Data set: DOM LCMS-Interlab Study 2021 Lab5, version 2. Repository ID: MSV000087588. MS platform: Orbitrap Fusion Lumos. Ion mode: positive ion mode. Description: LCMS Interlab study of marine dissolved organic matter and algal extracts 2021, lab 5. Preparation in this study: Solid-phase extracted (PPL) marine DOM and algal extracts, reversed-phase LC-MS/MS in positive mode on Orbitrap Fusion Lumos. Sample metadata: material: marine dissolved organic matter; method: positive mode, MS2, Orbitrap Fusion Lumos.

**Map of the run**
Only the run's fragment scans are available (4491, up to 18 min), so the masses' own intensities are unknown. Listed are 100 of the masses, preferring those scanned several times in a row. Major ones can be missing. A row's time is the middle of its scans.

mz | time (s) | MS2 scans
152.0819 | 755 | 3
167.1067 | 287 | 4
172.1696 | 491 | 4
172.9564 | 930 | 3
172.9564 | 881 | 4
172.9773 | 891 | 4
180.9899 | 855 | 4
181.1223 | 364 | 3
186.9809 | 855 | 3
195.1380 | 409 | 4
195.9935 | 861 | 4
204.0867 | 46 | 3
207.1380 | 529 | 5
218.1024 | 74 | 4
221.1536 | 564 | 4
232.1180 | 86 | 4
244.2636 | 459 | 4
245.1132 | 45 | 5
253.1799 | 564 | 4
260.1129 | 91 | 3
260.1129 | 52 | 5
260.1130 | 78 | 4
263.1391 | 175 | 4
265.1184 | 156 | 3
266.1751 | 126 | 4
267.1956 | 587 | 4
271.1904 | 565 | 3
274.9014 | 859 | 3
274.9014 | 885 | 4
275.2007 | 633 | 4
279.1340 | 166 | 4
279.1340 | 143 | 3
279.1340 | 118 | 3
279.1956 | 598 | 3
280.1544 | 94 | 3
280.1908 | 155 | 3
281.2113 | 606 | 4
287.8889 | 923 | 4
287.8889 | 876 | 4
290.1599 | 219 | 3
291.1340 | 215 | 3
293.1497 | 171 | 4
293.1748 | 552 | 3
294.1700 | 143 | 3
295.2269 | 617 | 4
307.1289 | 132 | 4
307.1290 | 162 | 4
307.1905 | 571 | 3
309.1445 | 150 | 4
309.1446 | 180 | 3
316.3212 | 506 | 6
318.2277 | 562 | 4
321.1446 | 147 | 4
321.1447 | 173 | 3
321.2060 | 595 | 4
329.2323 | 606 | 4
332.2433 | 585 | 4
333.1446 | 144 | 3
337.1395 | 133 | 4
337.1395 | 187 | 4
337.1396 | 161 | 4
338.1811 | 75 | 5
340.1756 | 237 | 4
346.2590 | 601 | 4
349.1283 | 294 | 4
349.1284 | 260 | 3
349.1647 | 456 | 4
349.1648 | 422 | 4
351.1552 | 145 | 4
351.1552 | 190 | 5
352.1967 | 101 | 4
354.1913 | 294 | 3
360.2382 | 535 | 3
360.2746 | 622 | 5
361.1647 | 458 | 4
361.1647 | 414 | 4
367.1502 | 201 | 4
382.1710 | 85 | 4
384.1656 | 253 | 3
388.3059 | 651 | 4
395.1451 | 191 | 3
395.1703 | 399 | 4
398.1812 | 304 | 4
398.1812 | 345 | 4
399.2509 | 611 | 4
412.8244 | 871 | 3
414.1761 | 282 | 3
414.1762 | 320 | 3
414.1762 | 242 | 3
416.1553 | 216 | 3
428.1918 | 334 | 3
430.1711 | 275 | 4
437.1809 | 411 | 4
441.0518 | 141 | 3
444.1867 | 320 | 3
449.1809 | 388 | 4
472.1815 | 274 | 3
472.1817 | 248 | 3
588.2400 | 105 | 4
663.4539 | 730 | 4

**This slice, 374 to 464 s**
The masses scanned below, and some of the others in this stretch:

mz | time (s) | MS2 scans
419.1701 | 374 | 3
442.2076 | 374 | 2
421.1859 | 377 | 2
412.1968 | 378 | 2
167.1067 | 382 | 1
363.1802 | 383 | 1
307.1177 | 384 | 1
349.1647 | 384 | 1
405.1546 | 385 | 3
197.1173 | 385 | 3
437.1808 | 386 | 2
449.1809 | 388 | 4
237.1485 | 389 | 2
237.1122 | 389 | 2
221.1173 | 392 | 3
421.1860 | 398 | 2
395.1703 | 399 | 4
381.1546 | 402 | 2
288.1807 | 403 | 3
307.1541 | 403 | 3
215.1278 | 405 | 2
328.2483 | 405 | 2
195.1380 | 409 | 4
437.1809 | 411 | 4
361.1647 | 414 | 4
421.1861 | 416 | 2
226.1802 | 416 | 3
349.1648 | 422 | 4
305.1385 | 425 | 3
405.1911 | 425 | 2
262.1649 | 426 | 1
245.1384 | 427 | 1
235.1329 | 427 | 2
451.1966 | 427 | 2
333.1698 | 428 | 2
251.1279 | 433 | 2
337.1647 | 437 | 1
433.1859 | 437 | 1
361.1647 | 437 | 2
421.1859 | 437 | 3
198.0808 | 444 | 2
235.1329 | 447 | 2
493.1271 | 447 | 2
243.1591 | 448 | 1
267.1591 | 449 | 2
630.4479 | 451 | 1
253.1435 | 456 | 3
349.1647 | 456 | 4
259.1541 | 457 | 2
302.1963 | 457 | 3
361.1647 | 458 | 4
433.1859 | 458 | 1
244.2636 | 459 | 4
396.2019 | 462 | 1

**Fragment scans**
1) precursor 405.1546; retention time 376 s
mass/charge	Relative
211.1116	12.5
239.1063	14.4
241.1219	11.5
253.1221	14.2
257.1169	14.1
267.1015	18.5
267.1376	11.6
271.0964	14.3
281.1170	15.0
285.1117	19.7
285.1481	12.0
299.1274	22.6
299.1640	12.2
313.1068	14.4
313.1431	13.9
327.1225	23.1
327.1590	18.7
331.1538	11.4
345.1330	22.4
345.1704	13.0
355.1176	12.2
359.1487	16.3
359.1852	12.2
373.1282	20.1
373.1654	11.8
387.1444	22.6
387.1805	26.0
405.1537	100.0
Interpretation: Ion formula C21H25O8+; adduct and structure open.
Assigned peaks: 211.1116 C15H15O+ loss of C6H10O7; 239.1063 C16H15O2+ loss of C5H10O6; 241.1219 C16H17O2+ loss of C5H8O6; 253.1221 C17H17O2+ loss of C4H8O6; 257.1169 C16H17O3+ loss of C5H8O5; 267.1015 C17H15O3+ loss of C4H10O5; 267.1376 C18H19O2+ loss of C3H6O6; 271.0964 C16H15O4+ loss of C5H10O4; 281.1170 C18H17O3+ loss of C3H8O5; 285.1117 C17H17O4+ loss of C4H8O4; 285.1481 C18H21O3+ loss of C3H4O5; 299.1274 C18H19O4+ loss of C3H6O4; 299.1640 C19H23O3+ loss of C2H2O5; 313.1068 C18H17O5+ loss of C3H8O3; 313.1431 C19H21O4+ loss of C2H4O4; 327.1225 C19H19O5+ loss of C2H6O3; 327.1590 C20H23O4+ loss of CH2O4; 331.1538 C19H23O5+ loss of C2H2O3; 345.1330 C19H21O6+ loss of C2H4O2; 355.1176 C20H19O6+; 359.1487 C20H23O6+ loss of CH2O2; 373.1282 C20H21O7+ loss of CH4O; 405.1537 precursor

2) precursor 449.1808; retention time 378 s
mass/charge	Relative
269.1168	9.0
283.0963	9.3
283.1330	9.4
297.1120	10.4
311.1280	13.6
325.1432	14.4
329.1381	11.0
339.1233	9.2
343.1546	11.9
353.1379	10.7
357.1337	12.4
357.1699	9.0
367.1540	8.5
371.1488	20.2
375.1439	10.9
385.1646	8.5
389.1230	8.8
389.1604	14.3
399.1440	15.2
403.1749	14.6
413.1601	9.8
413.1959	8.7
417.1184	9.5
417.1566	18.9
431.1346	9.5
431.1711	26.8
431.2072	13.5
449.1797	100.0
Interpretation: Ion formula C23H29O9+; adduct and structure open.
Assigned peaks: 269.1168 C17H17O3+ loss of C6H12O6; 283.0963 C17H15O4+ loss of C6H14O5; 283.1330 C18H19O3+ loss of C5H10O6; 297.1120 C18H17O4+ loss of C5H12O5; 311.1280 C19H19O4+ loss of C4H10O5; 325.1432 C20H21O4+ loss of C3H8O5; 329.1381 C19H21O5+ loss of C4H8O4; 353.1379 C21H21O5+; 357.1337 C20H21O6+ loss of C3H8O3; 357.1699 C21H25O5+ loss of C2H4O4; 367.1540 C22H23O5+; 371.1488 C21H23O6+ loss of C2H6O3; 375.1439 C20H23O7+ loss of C3H6O2; 385.1646 C22H25O6+ loss of CH2O2 + H2O; 389.1230 C20H21O8+ loss of C3H8O; 399.1440 C22H23O7+; 403.1749 C22H27O7+ loss of CH2O2; 449.1797 precursor

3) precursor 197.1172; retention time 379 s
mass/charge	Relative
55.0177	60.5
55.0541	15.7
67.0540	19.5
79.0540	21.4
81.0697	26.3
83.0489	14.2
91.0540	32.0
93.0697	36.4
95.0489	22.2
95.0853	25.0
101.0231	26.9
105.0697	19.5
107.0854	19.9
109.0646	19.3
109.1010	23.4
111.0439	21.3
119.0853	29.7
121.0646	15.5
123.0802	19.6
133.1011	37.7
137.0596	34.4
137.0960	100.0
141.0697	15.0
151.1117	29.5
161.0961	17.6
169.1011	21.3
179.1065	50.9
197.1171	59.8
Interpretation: Ion formula C11H17O3+; adduct and structure open.
Assigned peaks: 55.0177 C3H3O+ loss of C8H14O2; 55.0541 C4H7+ loss of C7H10O3; 67.0540 C5H7+ loss of C6H10O3; 79.0540 C6H7+ loss of C5H10O3; 81.0697 C6H9+ loss of C5H8O3; 83.0489 C5H7O+ loss of C6H10O2; 91.0540 C7H7+ loss of C4H10O3; 93.0697 C7H9+ loss of C4H8O3; 95.0489 C6H7O+ loss of C5H10O2; 95.0853 C7H11+ loss of C4H6O3; 101.0231 C4H5O3+ loss of C7H12; 105.0697 C8H9+ loss of C3H8O3; 107.0854 C8H11+ loss of C3H6O3; 109.0646 C7H9O+ loss of C4H8O2; 109.1010 C8H13+ loss of C3H4O3; 111.0439 C6H7O2+ loss of C5H10O; 119.0853 C9H11+ loss of C2H6O3; 121.0646 C8H9O+ loss of C3H8O2; 123.0802 C8H11O+ loss of C3H6O2; 133.1011 C10H13+ loss of CH2O2 + H2O; 137.0596 C8H9O2+ loss of C3H8O; 137.0960 C9H13O+ loss of C2H4O2; 151.1117 C10H15O+ loss of CH2O2; 161.0961 C11H13O+ loss of 2 H2O; 179.1065 C11H15O2+ loss of H2O; 197.1171 precursor

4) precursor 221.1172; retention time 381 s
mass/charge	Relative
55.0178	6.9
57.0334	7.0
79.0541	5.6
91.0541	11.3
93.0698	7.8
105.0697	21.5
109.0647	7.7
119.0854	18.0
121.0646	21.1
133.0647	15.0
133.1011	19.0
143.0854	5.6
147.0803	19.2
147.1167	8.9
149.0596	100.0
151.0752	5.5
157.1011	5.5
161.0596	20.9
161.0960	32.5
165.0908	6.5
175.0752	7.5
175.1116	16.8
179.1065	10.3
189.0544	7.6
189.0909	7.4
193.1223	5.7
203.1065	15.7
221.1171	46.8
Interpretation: Ion formula C13H17O3+; adduct and structure open.
Assigned peaks: 55.0178 C3H3O+ loss of C10H14O2; 57.0334 C3H5O+ loss of C10H12O2; 79.0541 C6H7+ loss of C7H10O3; 91.0541 C7H7+ loss of C6H10O3; 93.0698 C7H9+ loss of C6H8O3; 105.0697 C8H9+ loss of C5H8O3; 109.0647 C7H9O+ loss of C6H8O2; 119.0854 C9H11+ loss of C4H6O3; 121.0646 C8H9O+ loss of C5H8O2; 133.0647 C9H9O+ loss of C4H8O2; 133.1011 C10H13+ loss of C3H4O3; 143.0854 C11H11+ loss of C2H6O3; 147.0803 C10H11O+ loss of C3H6O2; 147.1167 C11H15+ loss of C2H2O3; 149.0596 C9H9O2+ loss of C4H8O; 151.0752 C9H11O2+ loss of C4H6O; 157.1011 C12H13+ loss of CH2O2 + H2O; 161.0596 C10H9O2+ loss of C3H8O; 161.0960 C11H13O+ loss of C2H4O2; 165.0908 C10H13O2+ loss of C3H4O; 175.0752 C11H11O2+ loss of C2H6O; 175.1116 C12H15O+ loss of CH2O2; 179.1065 C11H15O2+ loss of C2H2O; 189.0909 C12H13O2+ loss of CH4O; 193.1223 C12H17O2+ loss of CO; 203.1065 C13H15O2+ loss of H2O; 221.1171 precursor

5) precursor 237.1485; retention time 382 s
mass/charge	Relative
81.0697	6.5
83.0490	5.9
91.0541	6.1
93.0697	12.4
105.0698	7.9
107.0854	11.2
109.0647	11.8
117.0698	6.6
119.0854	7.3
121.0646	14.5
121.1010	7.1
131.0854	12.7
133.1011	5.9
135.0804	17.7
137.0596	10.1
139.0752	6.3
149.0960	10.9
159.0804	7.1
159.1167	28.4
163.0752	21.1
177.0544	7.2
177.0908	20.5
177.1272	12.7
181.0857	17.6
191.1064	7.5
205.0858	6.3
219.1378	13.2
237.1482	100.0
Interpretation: Ion formula C14H21O3+; adduct and structure open.
Assigned peaks: 81.0697 C6H9+ loss of C8H12O3; 83.0490 C5H7O+ loss of C9H14O2; 91.0541 C7H7+ loss of C7H14O3; 93.0697 C7H9+ loss of C7H12O3; 105.0698 C8H9+ loss of C6H12O3; 107.0854 C8H11+ loss of C6H10O3; 109.0647 C7H9O+ loss of C7H12O2; 117.0698 C9H9+ loss of C5H12O3; 119.0854 C9H11+ loss of C5H10O3; 121.0646 C8H9O+ loss of C6H12O2; 121.1010 C9H13+ loss of C5H8O3; 131.0854 C10H11+ loss of C4H10O3; 133.1011 C10H13+ loss of C4H8O3; 135.0804 C9H11O+ loss of C5H10O2; 137.0596 C8H9O2+ loss of C6H12O; 139.0752 C8H11O2+ loss of C6H10O; 149.0960 C10H13O+ loss of C4H8O2; 159.0804 C11H11O+; 159.1167 C12H15+ loss of C2H6O3; 163.0752 C10H11O2+ loss of C4H10O; 177.0908 C11H13O2+ loss of C3H8O; 177.1272 C12H17O+ loss of C2H4O2; 181.0857 C10H13O3+ loss of C4H8; 191.1064 C12H15O2+ loss of C2H6O; 219.1378 C14H19O2+ loss of H2O; 237.1482 precursor

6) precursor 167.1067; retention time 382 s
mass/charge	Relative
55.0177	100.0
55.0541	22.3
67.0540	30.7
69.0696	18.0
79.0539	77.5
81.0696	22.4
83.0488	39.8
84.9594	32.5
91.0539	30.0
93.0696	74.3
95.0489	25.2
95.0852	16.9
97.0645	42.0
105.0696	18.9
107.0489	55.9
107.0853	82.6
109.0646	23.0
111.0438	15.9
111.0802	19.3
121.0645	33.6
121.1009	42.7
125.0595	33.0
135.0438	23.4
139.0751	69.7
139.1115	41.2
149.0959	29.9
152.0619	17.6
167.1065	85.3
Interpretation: Ion formula C10H15O2+; adduct and structure open.
Assigned peaks: 55.0177 C3H3O+ loss of C7H12O; 55.0541 C4H7+ loss of C6H8O2; 67.0540 C5H7+ loss of C5H8O2; 69.0696 C5H9+ loss of C5H6O2; 79.0539 C6H7+ loss of C4H8O2; 81.0696 C6H9+ loss of C4H6O2; 83.0488 C5H7O+ loss of C5H8O; 91.0539 C7H7+ loss of C3H8O2; 93.0696 C7H9+ loss of C3H6O2; 95.0489 C6H7O+ loss of C4H8O; 95.0852 C7H11+ loss of C3H4O2; 97.0645 C6H9O+ loss of C4H6O; 105.0696 C8H9+ loss of C2H6O2; 107.0489 C7H7O+ loss of C3H8O; 107.0853 C8H11+ loss of C2H4O2; 109.0646 C7H9O+ loss of C3H6O; 111.0438 C6H7O2+ loss of C4H8; 111.0802 C7H11O+ loss of C3H4O; 121.0645 C8H9O+ loss of C2H6O; 121.1009 C9H13+ loss of CH2O2; 125.0595 C7H9O2+ loss of C3H6; 139.0751 C8H11O2+ loss of C2H4; 139.1115 C9H15O+ loss of CO; 149.0959 C10H13O+ loss of H2O; 167.1065 precursor

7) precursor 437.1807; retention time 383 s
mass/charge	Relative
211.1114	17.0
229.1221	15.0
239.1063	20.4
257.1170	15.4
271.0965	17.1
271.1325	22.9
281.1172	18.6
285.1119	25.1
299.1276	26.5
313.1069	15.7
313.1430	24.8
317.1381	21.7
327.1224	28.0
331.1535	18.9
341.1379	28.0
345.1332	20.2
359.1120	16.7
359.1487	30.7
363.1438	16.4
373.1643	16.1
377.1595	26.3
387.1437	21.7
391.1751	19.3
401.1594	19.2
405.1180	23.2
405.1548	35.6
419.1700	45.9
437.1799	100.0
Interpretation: Likely formula C22H28O9 ([M+H]+, ion C22H29O9+).
Assigned peaks: 211.1114 C15H15O+; 229.1221 C15H17O2+; 239.1063 C16H15O2+ loss of C6H14O7; 257.1170 C16H17O3+ loss of C6H12O6; 271.0965 C16H15O4+ loss of C6H14O5; 271.1325 C17H19O3+ loss of C5H10O6; 285.1119 C17H17O4+ loss of C5H12O5; 299.1276 C18H19O4+ loss of C4H10O5; 313.1430 C19H21O4+ loss of C3H8O5; 317.1381 C18H21O5+ loss of C4H8O4; 327.1224 C19H19O5+; 331.1535 C19H23O5+ loss of C3H6O4; 341.1379 C20H21O5+; 345.1332 C19H21O6+ loss of C3H8O3; 359.1120 C19H19O7+; 359.1487 C20H23O6+ loss of C2H6O3; 363.1438 C19H23O7+ loss of C3H6O2; 373.1643 C21H25O6+ loss of CH2O2 + H2O; 377.1595 C20H25O7+ loss of C2H4O2; 387.1437 C21H23O7+; 391.1751 C21H27O7+ loss of CH2O2; 401.1594 C22H25O7+ loss of 2 H2O; 405.1548 C21H25O8+ loss of CH4O; 419.1700 C22H27O8+ loss of H2O; 437.1799 precursor

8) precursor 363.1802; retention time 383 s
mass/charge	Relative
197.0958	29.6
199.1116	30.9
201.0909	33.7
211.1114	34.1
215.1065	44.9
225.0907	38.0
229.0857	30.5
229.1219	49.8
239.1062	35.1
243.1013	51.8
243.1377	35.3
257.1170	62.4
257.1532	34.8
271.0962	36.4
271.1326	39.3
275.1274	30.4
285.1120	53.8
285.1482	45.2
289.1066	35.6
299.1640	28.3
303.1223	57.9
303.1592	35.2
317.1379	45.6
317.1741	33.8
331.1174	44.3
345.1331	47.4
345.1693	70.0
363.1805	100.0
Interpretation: Likely formula C20H26O6 ([M+H]+, ion C20H27O6+).
Assigned peaks: 197.0958 C14H13O+ loss of C6H14O5; 199.1116 C14H15O+ loss of C6H12O5; 201.0909 C13H13O2+ loss of C7H14O4; 211.1114 C15H15O+ loss of C5H12O5; 215.1065 C14H15O2+ loss of C6H12O4; 229.0857 C14H13O3+ loss of C6H14O3; 229.1219 C15H17O2+ loss of C5H10O4; 243.1013 C15H15O3+ loss of C5H12O3; 243.1377 C16H19O2+ loss of C4H8O4; 257.1170 C16H17O3+ loss of C4H10O3; 257.1532 C17H21O2+ loss of C3H6O4; 271.1326 C17H19O3+ loss of C3H8O3; 275.1274 C16H19O4+ loss of C4H8O2; 285.1120 C17H17O4+; 285.1482 C18H21O3+ loss of C2H6O3; 289.1066 C16H17O5+ loss of C4H10O; 299.1640 C19H23O3+ loss of CH2O2 + H2O; 303.1223 C17H19O5+ loss of C3H8O; 303.1592 C18H23O4+ loss of C2H4O2; 317.1379 C18H21O5+ loss of C2H6O; 317.1741 C19H25O4+ loss of CH2O2; 345.1693 C20H25O5+ loss of H2O; 363.1805 precursor

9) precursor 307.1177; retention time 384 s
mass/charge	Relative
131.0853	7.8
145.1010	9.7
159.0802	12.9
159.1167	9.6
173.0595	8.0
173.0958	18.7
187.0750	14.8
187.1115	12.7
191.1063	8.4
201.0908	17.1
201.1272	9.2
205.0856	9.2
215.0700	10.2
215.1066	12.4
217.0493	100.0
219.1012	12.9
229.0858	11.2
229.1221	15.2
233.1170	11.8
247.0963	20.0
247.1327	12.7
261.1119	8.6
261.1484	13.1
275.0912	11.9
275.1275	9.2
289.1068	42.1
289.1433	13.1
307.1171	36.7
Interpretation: Ion formula C16H19O6+; adduct and structure open.
Assigned peaks: 131.0853 C10H11+ loss of C6H8O6; 145.1010 C11H13+ loss of C5H6O6; 159.0802 C11H11O+ loss of C5H8O5; 159.1167 C12H15+ loss of C4H4O6; 173.0595 C11H9O2+ loss of C5H10O4; 173.0958 C12H13O+ loss of C4H6O5; 187.0750 C12H11O2+ loss of C4H8O4; 187.1115 C13H15O+ loss of C3H4O5; 191.1063 C12H15O2+ loss of C4H4O4; 201.0908 C13H13O2+ loss of C3H6O4; 201.1272 C14H17O+ loss of C2H2O5; 205.0856 C12H13O3+ loss of C4H6O3; 215.0700 C13H11O3+ loss of C3H8O3; 215.1066 C14H15O2+ loss of C2H4O4; 217.0493 C12H9O4+ loss of C4H10O2; 219.1012 C13H15O3+ loss of C3H4O3; 229.0858 C14H13O3+ loss of C2H6O3; 229.1221 C15H17O2+ loss of CH2O4; 233.1170 C14H17O3+ loss of C2H2O3; 247.0963 C14H15O4+ loss of C2H4O2; 261.1119 C15H17O4+ loss of CH2O2; 275.0912 C15H15O5+ loss of CH4O; 289.1068 C16H17O5+ loss of H2O; 307.1171 precursor

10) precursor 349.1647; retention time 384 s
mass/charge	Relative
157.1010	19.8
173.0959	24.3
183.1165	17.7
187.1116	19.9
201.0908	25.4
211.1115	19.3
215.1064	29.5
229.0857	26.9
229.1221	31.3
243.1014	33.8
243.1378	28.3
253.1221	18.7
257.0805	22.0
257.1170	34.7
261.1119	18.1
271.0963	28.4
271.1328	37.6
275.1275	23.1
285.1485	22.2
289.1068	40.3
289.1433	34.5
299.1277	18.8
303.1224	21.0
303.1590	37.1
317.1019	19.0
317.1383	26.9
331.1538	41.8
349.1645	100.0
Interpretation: Ion formula C19H25O6+; adduct and structure open.
Assigned peaks: 157.1010 C12H13+ loss of C7H12O6; 173.0959 C12H13O+ loss of C7H12O5; 183.1165 C14H15+ loss of C5H10O6; 187.1116 C13H15O+ loss of C6H10O5; 201.0908 C13H13O2+ loss of C6H12O4; 211.1115 C15H15O+ loss of C4H10O5; 215.1064 C14H15O2+ loss of C5H10O4; 229.0857 C14H13O3+ loss of C5H12O3; 229.1221 C15H17O2+ loss of C4H8O4; 243.1014 C15H15O3+ loss of C4H10O3; 243.1378 C16H19O2+ loss of C3H6O4; 253.1221 C17H17O2+; 257.1170 C16H17O3+ loss of C3H8O3; 261.1119 C15H17O4+ loss of C4H8O2; 271.0963 C16H15O4+; 271.1328 C17H19O3+ loss of C2H6O3; 275.1275 C16H19O4+ loss of C3H6O2; 285.1485 C18H21O3+ loss of CH2O2 + H2O; 289.1068 C16H17O5+ loss of C3H8O; 289.1433 C17H21O4+ loss of C2H4O2; 299.1277 C18H19O4+; 303.1224 C17H19O5+ loss of C2H6O; 303.1590 C18H23O4+ loss of CH2O2; 317.1383 C18H21O5+ loss of CH4O; 331.1538 C19H23O5+ loss of H2O; 349.1645 precursor

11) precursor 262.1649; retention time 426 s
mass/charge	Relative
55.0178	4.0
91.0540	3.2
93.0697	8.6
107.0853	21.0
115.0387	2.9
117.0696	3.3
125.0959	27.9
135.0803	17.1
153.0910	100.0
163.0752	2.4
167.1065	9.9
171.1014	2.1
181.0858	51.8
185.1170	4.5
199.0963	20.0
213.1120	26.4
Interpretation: Ion formula C12H24NO5+; adduct and structure open.
Assigned peaks: 55.0178 C3H3O+; 93.0697 C7H9+; 107.0853 C8H11+; 125.0959 C8H13O+ loss of C4H11NO4; 135.0803 C9H11O+; 153.0910 C9H13O2+; 167.1065 C10H15O2+; 181.0858 C10H13O3+; 185.1170 C10H17O3+ loss of C2H7NO2; 199.0963 C10H15O4+; 213.1120 C11H17O4+

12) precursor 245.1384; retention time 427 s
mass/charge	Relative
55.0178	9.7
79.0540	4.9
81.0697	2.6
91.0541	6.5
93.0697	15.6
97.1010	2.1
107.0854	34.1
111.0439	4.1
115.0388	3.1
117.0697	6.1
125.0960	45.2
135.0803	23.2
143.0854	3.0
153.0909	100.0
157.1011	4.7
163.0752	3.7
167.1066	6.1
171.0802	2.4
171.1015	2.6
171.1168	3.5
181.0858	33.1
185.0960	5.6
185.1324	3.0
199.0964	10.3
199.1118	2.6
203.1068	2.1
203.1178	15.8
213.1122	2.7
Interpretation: Tentatively dimethyl 4-oxodecanedioate, COC(=O)CCCCCC(=O)CCC(=O)OC or a related isomer (C12H20O5, [M+H]+).
Ranked candidates for C12H20O5 [M+H]+: dimethyl 4-oxodecanedioate, COC(=O)CCCCCC(=O)CCC(=O)OC: 38%; dimethyl 5-oxodecanedioate, COC(=O)CCCCC(=O)CCCC(=O)OC: 4%; dimethyl 2-(3-oxobutyl)hexanedioate, COC(=O)CCCC(CCC(C)=O)C(=O)OC: 3%; something else: 55%
Assigned peaks: 55.0178 C3H3O+ loss of C9H18O4; 79.0540 C6H7+ loss of C6H14O5; 91.0541 C7H7+; 93.0697 C7H9+ loss of C5H12O5; 107.0854 C8H11+ loss of C4H10O5; 111.0439 C6H7O2+ loss of C6H14O3; 117.0697 C9H9+; 125.0960 C8H13O+ loss of C4H8O4; 135.0803 C9H11O+; 153.0909 C9H13O2+ loss of C3H8O3; 167.1066 C10H15O2+ loss of C2H6O3; 181.0858 C10H13O3+; 199.0964 C10H15O4+ loss of C2H6O

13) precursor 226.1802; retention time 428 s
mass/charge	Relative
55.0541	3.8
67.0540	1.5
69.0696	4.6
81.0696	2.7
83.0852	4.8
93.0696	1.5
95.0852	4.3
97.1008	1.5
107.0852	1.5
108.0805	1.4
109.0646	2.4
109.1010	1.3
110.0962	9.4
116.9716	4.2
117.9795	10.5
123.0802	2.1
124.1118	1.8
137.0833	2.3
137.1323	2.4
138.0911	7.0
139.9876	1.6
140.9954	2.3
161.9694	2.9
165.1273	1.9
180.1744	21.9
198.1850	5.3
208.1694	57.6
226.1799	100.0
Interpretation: Best ion formula, uncertain: C13H24NO2+.
Assigned peaks: 55.0541 C4H7+ loss of C9H17NO2; 69.0696 C5H9+ loss of C8H15NO2; 81.0696 C6H9+ loss of C7H15NO2; 83.0852 C6H11+ loss of C7H13NO2; 95.0852 C7H11+ loss of C6H13NO2; 109.0646 C7H9O+ loss of C6H15NO; 110.0962 C7H12N+ loss of C6H12O2; 137.1323 C10H17+ loss of C3H7NO2; 138.0911 C8H12NO+ loss of C5H12O; 180.1744 C12H22N+ loss of CH2O2; 198.1850 C12H24NO+ loss of CO; 208.1694 C13H22NO+ loss of H2O; 226.1799 precursor

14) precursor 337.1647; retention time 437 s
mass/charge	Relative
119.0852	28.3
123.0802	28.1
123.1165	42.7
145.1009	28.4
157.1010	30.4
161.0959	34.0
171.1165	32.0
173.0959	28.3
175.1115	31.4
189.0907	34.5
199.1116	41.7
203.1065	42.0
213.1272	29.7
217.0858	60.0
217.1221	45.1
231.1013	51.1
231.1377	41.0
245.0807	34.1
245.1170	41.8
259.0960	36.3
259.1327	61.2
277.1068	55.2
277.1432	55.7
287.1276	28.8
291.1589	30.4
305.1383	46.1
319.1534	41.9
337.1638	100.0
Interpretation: Likely formula C18H24O6 ([M+H]+, ion C18H25O6+).
Assigned peaks: 119.0852 C9H11+; 123.0802 C8H11O+; 123.1165 C9H15+; 145.1009 C11H13+ loss of C7H12O6; 157.1010 C12H13+ loss of C6H12O6; 161.0959 C11H13O+ loss of C7H12O5; 171.1165 C13H15+ loss of C5H10O6; 173.0959 C12H13O+ loss of C6H12O5; 175.1115 C12H15O+ loss of C6H10O5; 189.0907 C12H13O2+ loss of C6H12O4; 199.1116 C14H15O+ loss of C4H10O5; 203.1065 C13H15O2+ loss of C5H10O4; 213.1272 C15H17O+ loss of C3H8O5; 217.0858 C13H13O3+ loss of C5H12O3; 217.1221 C14H17O2+ loss of C4H8O4; 231.1013 C14H15O3+ loss of C4H10O3; 231.1377 C15H19O2+ loss of C3H6O4; 245.1170 C15H17O3+ loss of C3H8O3; 259.0960 C15H15O4+; 259.1327 C16H19O3+ loss of C2H6O3; 277.1068 C15H17O5+ loss of C3H8O; 277.1432 C16H21O4+ loss of C2H4O2; 287.1276 C17H19O4+; 291.1589 C17H23O4+ loss of CH2O2; 305.1383 C17H21O5+ loss of CH4O; 319.1534 C18H23O5+ loss of H2O; 337.1638 precursor

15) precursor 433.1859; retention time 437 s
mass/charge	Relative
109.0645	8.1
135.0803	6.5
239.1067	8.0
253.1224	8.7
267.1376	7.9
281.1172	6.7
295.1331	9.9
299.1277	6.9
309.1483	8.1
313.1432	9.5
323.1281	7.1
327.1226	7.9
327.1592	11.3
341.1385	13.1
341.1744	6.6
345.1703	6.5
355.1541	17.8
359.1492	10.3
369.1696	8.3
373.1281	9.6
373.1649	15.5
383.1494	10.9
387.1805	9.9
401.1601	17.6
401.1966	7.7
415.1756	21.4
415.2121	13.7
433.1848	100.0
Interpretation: Ion formula C23H29O8+; adduct and structure open.
Assigned peaks: 109.0645 C7H9O+; 135.0803 C9H11O+; 239.1067 C16H15O2+ loss of C7H14O6; 253.1224 C17H17O2+ loss of C6H12O6; 267.1376 C18H19O2+ loss of C5H10O6; 281.1172 C18H17O3+ loss of C5H12O5; 295.1331 C19H19O3+ loss of C4H10O5; 299.1277 C18H19O4+ loss of C5H10O4; 309.1483 C20H21O3+ loss of C3H8O5; 313.1432 C19H21O4+ loss of C4H8O4; 323.1281 C20H19O4+; 327.1226 C19H19O5+ loss of C4H10O3; 327.1592 C20H23O4+ loss of C3H6O4; 341.1385 C20H21O5+ loss of C3H8O3; 341.1744 C21H25O4+ loss of C2H4O4; 355.1541 C21H23O5+ loss of C2H6O3; 359.1492 C20H23O6+ loss of C3H6O2; 369.1696 C22H25O5+ loss of CH2O2 + H2O; 373.1281 C20H21O7+ loss of C3H8O; 373.1649 C21H25O6+ loss of C2H4O2; 383.1494 C22H23O6+; 387.1805 C22H27O6+ loss of CH2O2; 415.1756 C23H27O7+ loss of H2O; 433.1848 precursor

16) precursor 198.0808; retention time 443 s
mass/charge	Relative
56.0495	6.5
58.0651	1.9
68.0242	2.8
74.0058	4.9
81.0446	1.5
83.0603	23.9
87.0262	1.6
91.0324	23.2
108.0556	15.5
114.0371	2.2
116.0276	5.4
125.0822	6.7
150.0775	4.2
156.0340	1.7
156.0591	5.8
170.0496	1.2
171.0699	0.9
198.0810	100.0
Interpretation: Ion formula C7H12N5S+; adduct and structure open. Class: Triazines.
Assigned peaks: 56.0495 C3H6N+ loss of C4H6N4S; 58.0651 C3H8N+ loss of C4H4N4S; 74.0058 C2H4NS+ loss of C5H8N4; 81.0446 C4H5N2+ loss of C3H7N3S; 83.0603 C4H7N2+ loss of C3H5N3S; 87.0262 C4H7S+ loss of C3H5N5; 91.0324 C2H7N2S+ loss of C5H5N3; 108.0556 C5H6N3+ loss of C2H6N2S; 114.0371 C5H8NS+ loss of C2H4N4; 116.0276 C3H6N3S+ loss of C4H6N2; 125.0822 C5H9N4+ loss of C2H3NS; 150.0775 C6H8N5+ loss of CH4S; 156.0591 C6H10N3S+ loss of CH2N2; 170.0496 C5H8N5S+ loss of C2H4; 198.0810 precursor

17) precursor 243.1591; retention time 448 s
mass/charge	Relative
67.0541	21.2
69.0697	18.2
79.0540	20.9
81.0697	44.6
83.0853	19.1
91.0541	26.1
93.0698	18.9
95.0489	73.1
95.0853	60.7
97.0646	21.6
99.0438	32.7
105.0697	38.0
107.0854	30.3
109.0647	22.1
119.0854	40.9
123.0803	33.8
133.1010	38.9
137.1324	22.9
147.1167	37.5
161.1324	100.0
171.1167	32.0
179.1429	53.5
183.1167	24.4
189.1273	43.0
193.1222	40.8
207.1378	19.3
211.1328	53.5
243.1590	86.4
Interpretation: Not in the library, but it fragments like Dodecanedioic acid (O=C(O)CCCCCCCCCCC(=O)O) offset by +12.0000 = +C. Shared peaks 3, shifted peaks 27. Likely C13H22O4, observed as [M+H]+. Treat the relationship as a lead only.
Assigned peaks: 67.0541 C5H7+ loss of C8H16O4; 69.0697 C5H9+ loss of C8H14O4; 79.0540 C6H7+ loss of C7H16O4; 81.0697 C6H9+ loss of C7H14O4; 83.0853 C6H11+ loss of C7H12O4; 91.0541 C7H7+; 93.0698 C7H9+ loss of C6H14O4; 95.0489 C6H7O+ loss of C7H16O3; 95.0853 C7H11+ loss of C6H12O4; 97.0646 C6H9O+ loss of C7H14O3; 105.0697 C8H9+; 107.0854 C8H11+ loss of C5H12O4; 109.0647 C7H9O+ loss of C6H14O3; 119.0854 C9H11+; 123.0803 C8H11O+ loss of C5H12O3; 133.1010 C10H13+; 137.1324 C10H17+ loss of C3H6O4; 147.1167 C11H15+; 161.1324 C12H17+; 171.1167 C13H15+; 179.1429 C12H19O+ loss of CH2O2 + H2O; 189.1273 C13H17O+ loss of 3 H2O; 207.1378 C13H19O2+ loss of 2 H2O; 243.1590 precursor

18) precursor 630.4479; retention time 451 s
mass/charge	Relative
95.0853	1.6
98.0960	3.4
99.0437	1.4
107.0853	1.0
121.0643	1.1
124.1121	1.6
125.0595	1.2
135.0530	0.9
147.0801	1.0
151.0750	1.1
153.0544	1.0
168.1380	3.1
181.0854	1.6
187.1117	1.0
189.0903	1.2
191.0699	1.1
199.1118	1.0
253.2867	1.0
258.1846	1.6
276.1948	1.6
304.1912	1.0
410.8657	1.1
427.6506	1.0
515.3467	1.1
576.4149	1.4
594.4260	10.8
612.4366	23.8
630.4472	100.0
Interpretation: Ion formula C36H60N3O6+; adduct and structure open.
Assigned peaks: 95.0853 C7H11+; 98.0960 C6H12N+; 99.0437 C5H7O2+; 107.0853 C8H11+; 121.0643 C8H9O+; 124.1121 C8H14N+; 125.0595 C7H9O2+; 147.0801 C10H11O+; 151.0750 C9H11O2+; 153.0544 C8H9O3+; 168.1380 C10H18NO+; 181.0854 C10H13O3+; 187.1117 C13H15O+; 189.0903 C12H13O2+; 191.0699 C11H11O3+; 199.1118 C14H15O+; 258.1846 C17H24NO+; 276.1948 C17H26NO2+; 304.1912 C18H26NO3+; 515.3467 C30H47N2O5+ loss of C6H13NO; 576.4149 C36H54N3O3+ loss of 3 H2O; 594.4260 C36H56N3O4+ loss of 2 H2O; 612.4366 C36H58N3O5+ loss of H2O; 630.4472 precursor

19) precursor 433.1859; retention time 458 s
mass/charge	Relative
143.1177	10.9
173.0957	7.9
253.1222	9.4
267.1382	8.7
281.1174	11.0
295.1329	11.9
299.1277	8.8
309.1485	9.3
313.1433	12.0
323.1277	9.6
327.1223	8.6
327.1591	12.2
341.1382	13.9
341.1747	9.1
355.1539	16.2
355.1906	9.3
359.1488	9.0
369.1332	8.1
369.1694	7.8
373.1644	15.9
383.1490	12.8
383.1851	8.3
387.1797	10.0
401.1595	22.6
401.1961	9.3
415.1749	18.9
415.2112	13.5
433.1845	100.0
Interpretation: Likely formula C23H28O8 ([M+H]+, ion C23H29O8+).
Assigned peaks: 173.0957 C12H13O+; 253.1222 C17H17O2+ loss of C6H12O6; 267.1382 C18H19O2+ loss of C5H10O6; 281.1174 C18H17O3+ loss of C5H12O5; 295.1329 C19H19O3+ loss of C4H10O5; 299.1277 C18H19O4+ loss of C5H10O4; 309.1485 C20H21O3+ loss of C3H8O5; 313.1433 C19H21O4+ loss of C4H8O4; 323.1277 C20H19O4+; 327.1223 C19H19O5+ loss of C4H10O3; 327.1591 C20H23O4+ loss of C3H6O4; 341.1382 C20H21O5+ loss of C3H8O3; 341.1747 C21H25O4+ loss of C2H4O4; 355.1539 C21H23O5+ loss of C2H6O3; 355.1906 C22H27O4+ loss of CH2O4; 359.1488 C20H23O6+ loss of C3H6O2; 369.1332 C21H21O6+; 369.1694 C22H25O5+ loss of CH2O2 + H2O; 373.1644 C21H25O6+ loss of C2H4O2; 383.1490 C22H23O6+; 387.1797 C22H27O6+ loss of CH2O2; 401.1595 C22H25O7+ loss of CH4O; 415.1749 C23H27O7+ loss of H2O; 433.1845 precursor

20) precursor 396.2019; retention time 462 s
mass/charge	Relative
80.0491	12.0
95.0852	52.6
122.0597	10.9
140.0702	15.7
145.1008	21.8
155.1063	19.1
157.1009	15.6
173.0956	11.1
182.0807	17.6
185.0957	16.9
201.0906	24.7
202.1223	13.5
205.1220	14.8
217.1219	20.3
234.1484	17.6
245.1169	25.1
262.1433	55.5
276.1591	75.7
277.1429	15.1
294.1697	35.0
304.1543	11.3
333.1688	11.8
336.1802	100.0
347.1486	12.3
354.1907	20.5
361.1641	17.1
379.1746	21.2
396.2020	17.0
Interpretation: Ion formula C20H30NO7+; adduct and structure open. Class: Carboxylic acids and derivatives.
Assigned peaks: 80.0491 C5H6N+; 95.0852 C7H11+; 122.0597 C7H8NO+; 140.0702 C7H10NO2+; 145.1008 C11H13+; 155.1063 C9H15O2+; 157.1009 C12H13+; 173.0956 C12H13O+; 182.0807 C9H12NO3+; 185.0957 C13H13O+; 201.0906 C13H13O2+ loss of C7H17NO5; 202.1223 C13H16NO+ loss of C7H14O6; 205.1220 C13H17O2+ loss of C7H13NO5; 217.1219 C14H17O2+ loss of C6H13NO5; 234.1484 C14H20NO2+ loss of C6H10O5; 245.1169 C15H17O3+ loss of C5H13NO4; 262.1433 C15H20NO3+ loss of C5H10O4; 276.1591 C16H22NO3+ loss of C4H8O4; 277.1429 C16H21O4+ loss of C4H9NO3; 294.1697 C16H24NO4+ loss of C4H6O3; 304.1543 C17H22NO4+ loss of C3H8O3; 333.1688 C19H25O5+ loss of CH5NO2; 336.1802 C18H26NO5+ loss of C2H4O2; 347.1486 C19H23O6+; 354.1907 C18H28NO6+ loss of C2H2O; 361.1641 C20H25O6+ loss of H2O + NH3; 379.1746 C20H27O7+ loss of NH3; 396.2020 precursor

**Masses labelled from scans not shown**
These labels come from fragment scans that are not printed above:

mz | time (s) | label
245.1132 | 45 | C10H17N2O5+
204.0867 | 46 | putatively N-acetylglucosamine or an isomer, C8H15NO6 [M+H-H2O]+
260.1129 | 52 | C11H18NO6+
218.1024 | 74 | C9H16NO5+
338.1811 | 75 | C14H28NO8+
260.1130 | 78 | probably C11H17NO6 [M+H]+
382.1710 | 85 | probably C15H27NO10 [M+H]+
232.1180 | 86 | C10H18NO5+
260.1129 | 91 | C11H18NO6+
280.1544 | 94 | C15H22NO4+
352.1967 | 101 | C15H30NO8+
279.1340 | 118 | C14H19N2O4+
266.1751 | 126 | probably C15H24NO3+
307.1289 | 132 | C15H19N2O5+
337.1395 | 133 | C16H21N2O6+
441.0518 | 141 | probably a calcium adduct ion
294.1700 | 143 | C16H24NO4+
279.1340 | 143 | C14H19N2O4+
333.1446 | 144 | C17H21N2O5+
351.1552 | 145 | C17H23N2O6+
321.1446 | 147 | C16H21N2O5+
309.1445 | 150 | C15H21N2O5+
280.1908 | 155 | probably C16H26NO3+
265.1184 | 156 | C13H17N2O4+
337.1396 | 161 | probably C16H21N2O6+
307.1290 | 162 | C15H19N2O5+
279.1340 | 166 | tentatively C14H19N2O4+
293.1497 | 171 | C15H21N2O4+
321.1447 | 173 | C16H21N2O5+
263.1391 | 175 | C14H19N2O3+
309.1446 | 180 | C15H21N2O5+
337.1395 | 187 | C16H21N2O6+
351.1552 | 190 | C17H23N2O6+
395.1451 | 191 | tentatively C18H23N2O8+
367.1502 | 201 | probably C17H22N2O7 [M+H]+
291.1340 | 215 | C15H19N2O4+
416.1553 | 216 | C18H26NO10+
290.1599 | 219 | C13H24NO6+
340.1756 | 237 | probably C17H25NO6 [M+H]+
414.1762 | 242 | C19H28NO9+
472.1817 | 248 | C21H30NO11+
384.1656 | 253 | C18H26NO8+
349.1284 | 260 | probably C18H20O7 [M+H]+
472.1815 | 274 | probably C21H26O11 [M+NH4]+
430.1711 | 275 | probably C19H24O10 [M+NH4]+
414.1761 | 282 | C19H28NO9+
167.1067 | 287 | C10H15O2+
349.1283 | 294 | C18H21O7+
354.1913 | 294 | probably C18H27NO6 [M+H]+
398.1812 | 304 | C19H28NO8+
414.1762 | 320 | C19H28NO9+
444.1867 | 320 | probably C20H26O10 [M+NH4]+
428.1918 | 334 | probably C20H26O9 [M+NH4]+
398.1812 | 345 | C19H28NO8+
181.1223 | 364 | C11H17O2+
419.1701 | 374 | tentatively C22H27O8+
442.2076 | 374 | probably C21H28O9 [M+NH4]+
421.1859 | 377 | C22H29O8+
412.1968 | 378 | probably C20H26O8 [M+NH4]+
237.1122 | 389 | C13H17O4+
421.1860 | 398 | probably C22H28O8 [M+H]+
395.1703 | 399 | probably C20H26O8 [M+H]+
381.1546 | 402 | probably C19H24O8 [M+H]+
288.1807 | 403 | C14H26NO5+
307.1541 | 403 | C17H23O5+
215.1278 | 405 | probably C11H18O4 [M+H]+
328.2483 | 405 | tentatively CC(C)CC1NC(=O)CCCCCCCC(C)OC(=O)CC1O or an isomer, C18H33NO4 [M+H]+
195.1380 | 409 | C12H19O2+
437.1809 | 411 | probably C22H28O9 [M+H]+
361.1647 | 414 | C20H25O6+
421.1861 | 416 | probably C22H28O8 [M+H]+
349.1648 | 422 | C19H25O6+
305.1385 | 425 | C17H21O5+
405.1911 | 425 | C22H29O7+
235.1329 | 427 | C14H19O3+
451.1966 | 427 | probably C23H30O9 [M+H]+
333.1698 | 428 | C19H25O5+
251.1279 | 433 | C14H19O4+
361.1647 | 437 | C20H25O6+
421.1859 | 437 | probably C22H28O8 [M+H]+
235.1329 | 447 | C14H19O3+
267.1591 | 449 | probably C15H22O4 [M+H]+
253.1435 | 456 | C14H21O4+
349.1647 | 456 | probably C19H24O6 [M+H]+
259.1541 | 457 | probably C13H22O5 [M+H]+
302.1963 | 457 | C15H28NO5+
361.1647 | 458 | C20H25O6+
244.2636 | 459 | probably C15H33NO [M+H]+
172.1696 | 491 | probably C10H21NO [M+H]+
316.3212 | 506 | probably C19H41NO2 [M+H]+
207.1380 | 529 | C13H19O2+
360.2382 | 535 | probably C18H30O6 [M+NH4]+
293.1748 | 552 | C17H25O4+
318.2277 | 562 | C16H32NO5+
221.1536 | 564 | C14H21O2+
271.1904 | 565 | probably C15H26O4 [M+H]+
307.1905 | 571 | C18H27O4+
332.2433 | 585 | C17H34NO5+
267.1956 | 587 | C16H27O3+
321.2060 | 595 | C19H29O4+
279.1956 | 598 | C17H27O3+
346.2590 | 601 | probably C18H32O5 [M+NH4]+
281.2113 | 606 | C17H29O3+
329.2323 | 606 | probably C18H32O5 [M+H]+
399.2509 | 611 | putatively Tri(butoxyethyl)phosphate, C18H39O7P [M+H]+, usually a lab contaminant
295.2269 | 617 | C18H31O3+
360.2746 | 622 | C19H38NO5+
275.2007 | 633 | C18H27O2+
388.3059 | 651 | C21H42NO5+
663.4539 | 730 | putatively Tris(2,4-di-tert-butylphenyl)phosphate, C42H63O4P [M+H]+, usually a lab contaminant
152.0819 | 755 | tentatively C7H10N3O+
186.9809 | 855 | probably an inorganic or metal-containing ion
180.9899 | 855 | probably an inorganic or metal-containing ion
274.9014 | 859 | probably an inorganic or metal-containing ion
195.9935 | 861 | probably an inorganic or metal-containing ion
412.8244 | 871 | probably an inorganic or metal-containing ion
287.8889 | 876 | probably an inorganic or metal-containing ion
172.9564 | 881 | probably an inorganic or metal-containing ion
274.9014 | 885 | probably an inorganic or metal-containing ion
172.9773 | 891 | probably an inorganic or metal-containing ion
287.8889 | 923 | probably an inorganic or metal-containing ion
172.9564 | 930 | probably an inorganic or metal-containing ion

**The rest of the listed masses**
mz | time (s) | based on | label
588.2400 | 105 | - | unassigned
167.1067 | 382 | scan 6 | C10H15O2+
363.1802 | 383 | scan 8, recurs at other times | probably C20H26O6 [M+H]+ (perhaps background, or a peak's tail)
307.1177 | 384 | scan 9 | C16H19O6+
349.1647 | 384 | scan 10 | C19H25O6+
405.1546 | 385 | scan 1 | C21H25O8+
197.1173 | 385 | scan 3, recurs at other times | C11H17O3+ (perhaps background, or a peak's tail)
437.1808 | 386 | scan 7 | probably C22H28O9 [M+H]+
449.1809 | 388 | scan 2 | C23H29O9+
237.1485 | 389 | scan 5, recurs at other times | C14H21O3+ (perhaps background, or a peak's tail)
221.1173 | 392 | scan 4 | C13H17O3+
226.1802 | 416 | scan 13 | tentatively C13H24NO2+
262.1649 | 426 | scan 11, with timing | probably [M+NH4]+ of the molecule that gives 245.1384 (tentatively dimethyl 4-oxodecanedioate or an isomer)
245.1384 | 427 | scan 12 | tentatively dimethyl 4-oxodecanedioate or an isomer, C12H20O5 [M+H]+
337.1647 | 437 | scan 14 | probably C18H24O6 [M+H]+
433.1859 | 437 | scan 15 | C23H29O8+
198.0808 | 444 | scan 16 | C7H12N5S+
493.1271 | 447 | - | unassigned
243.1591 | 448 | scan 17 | probably C13H22O4 [M+H]+
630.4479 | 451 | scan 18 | C36H60N3O6+
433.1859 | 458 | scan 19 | probably C23H28O8 [M+H]+
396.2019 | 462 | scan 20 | C20H30NO7+
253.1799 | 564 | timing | probably [M+H-H2O]+ of the molecule that gives 271.1904 (C15H26O4)

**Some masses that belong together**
- At 427 s, 2 masses probably come from one molecule, tentatively dimethyl 4-oxodecanedioate or an isomer (C12H20O5): 245.1384 [M+H]+ and 262.1649 [M+NH4]+.
- At 565 s, 2 masses probably come from one molecule, C15H26O4: 271.1904 [M+H]+ and 253.1799 [M+H-H2O]+.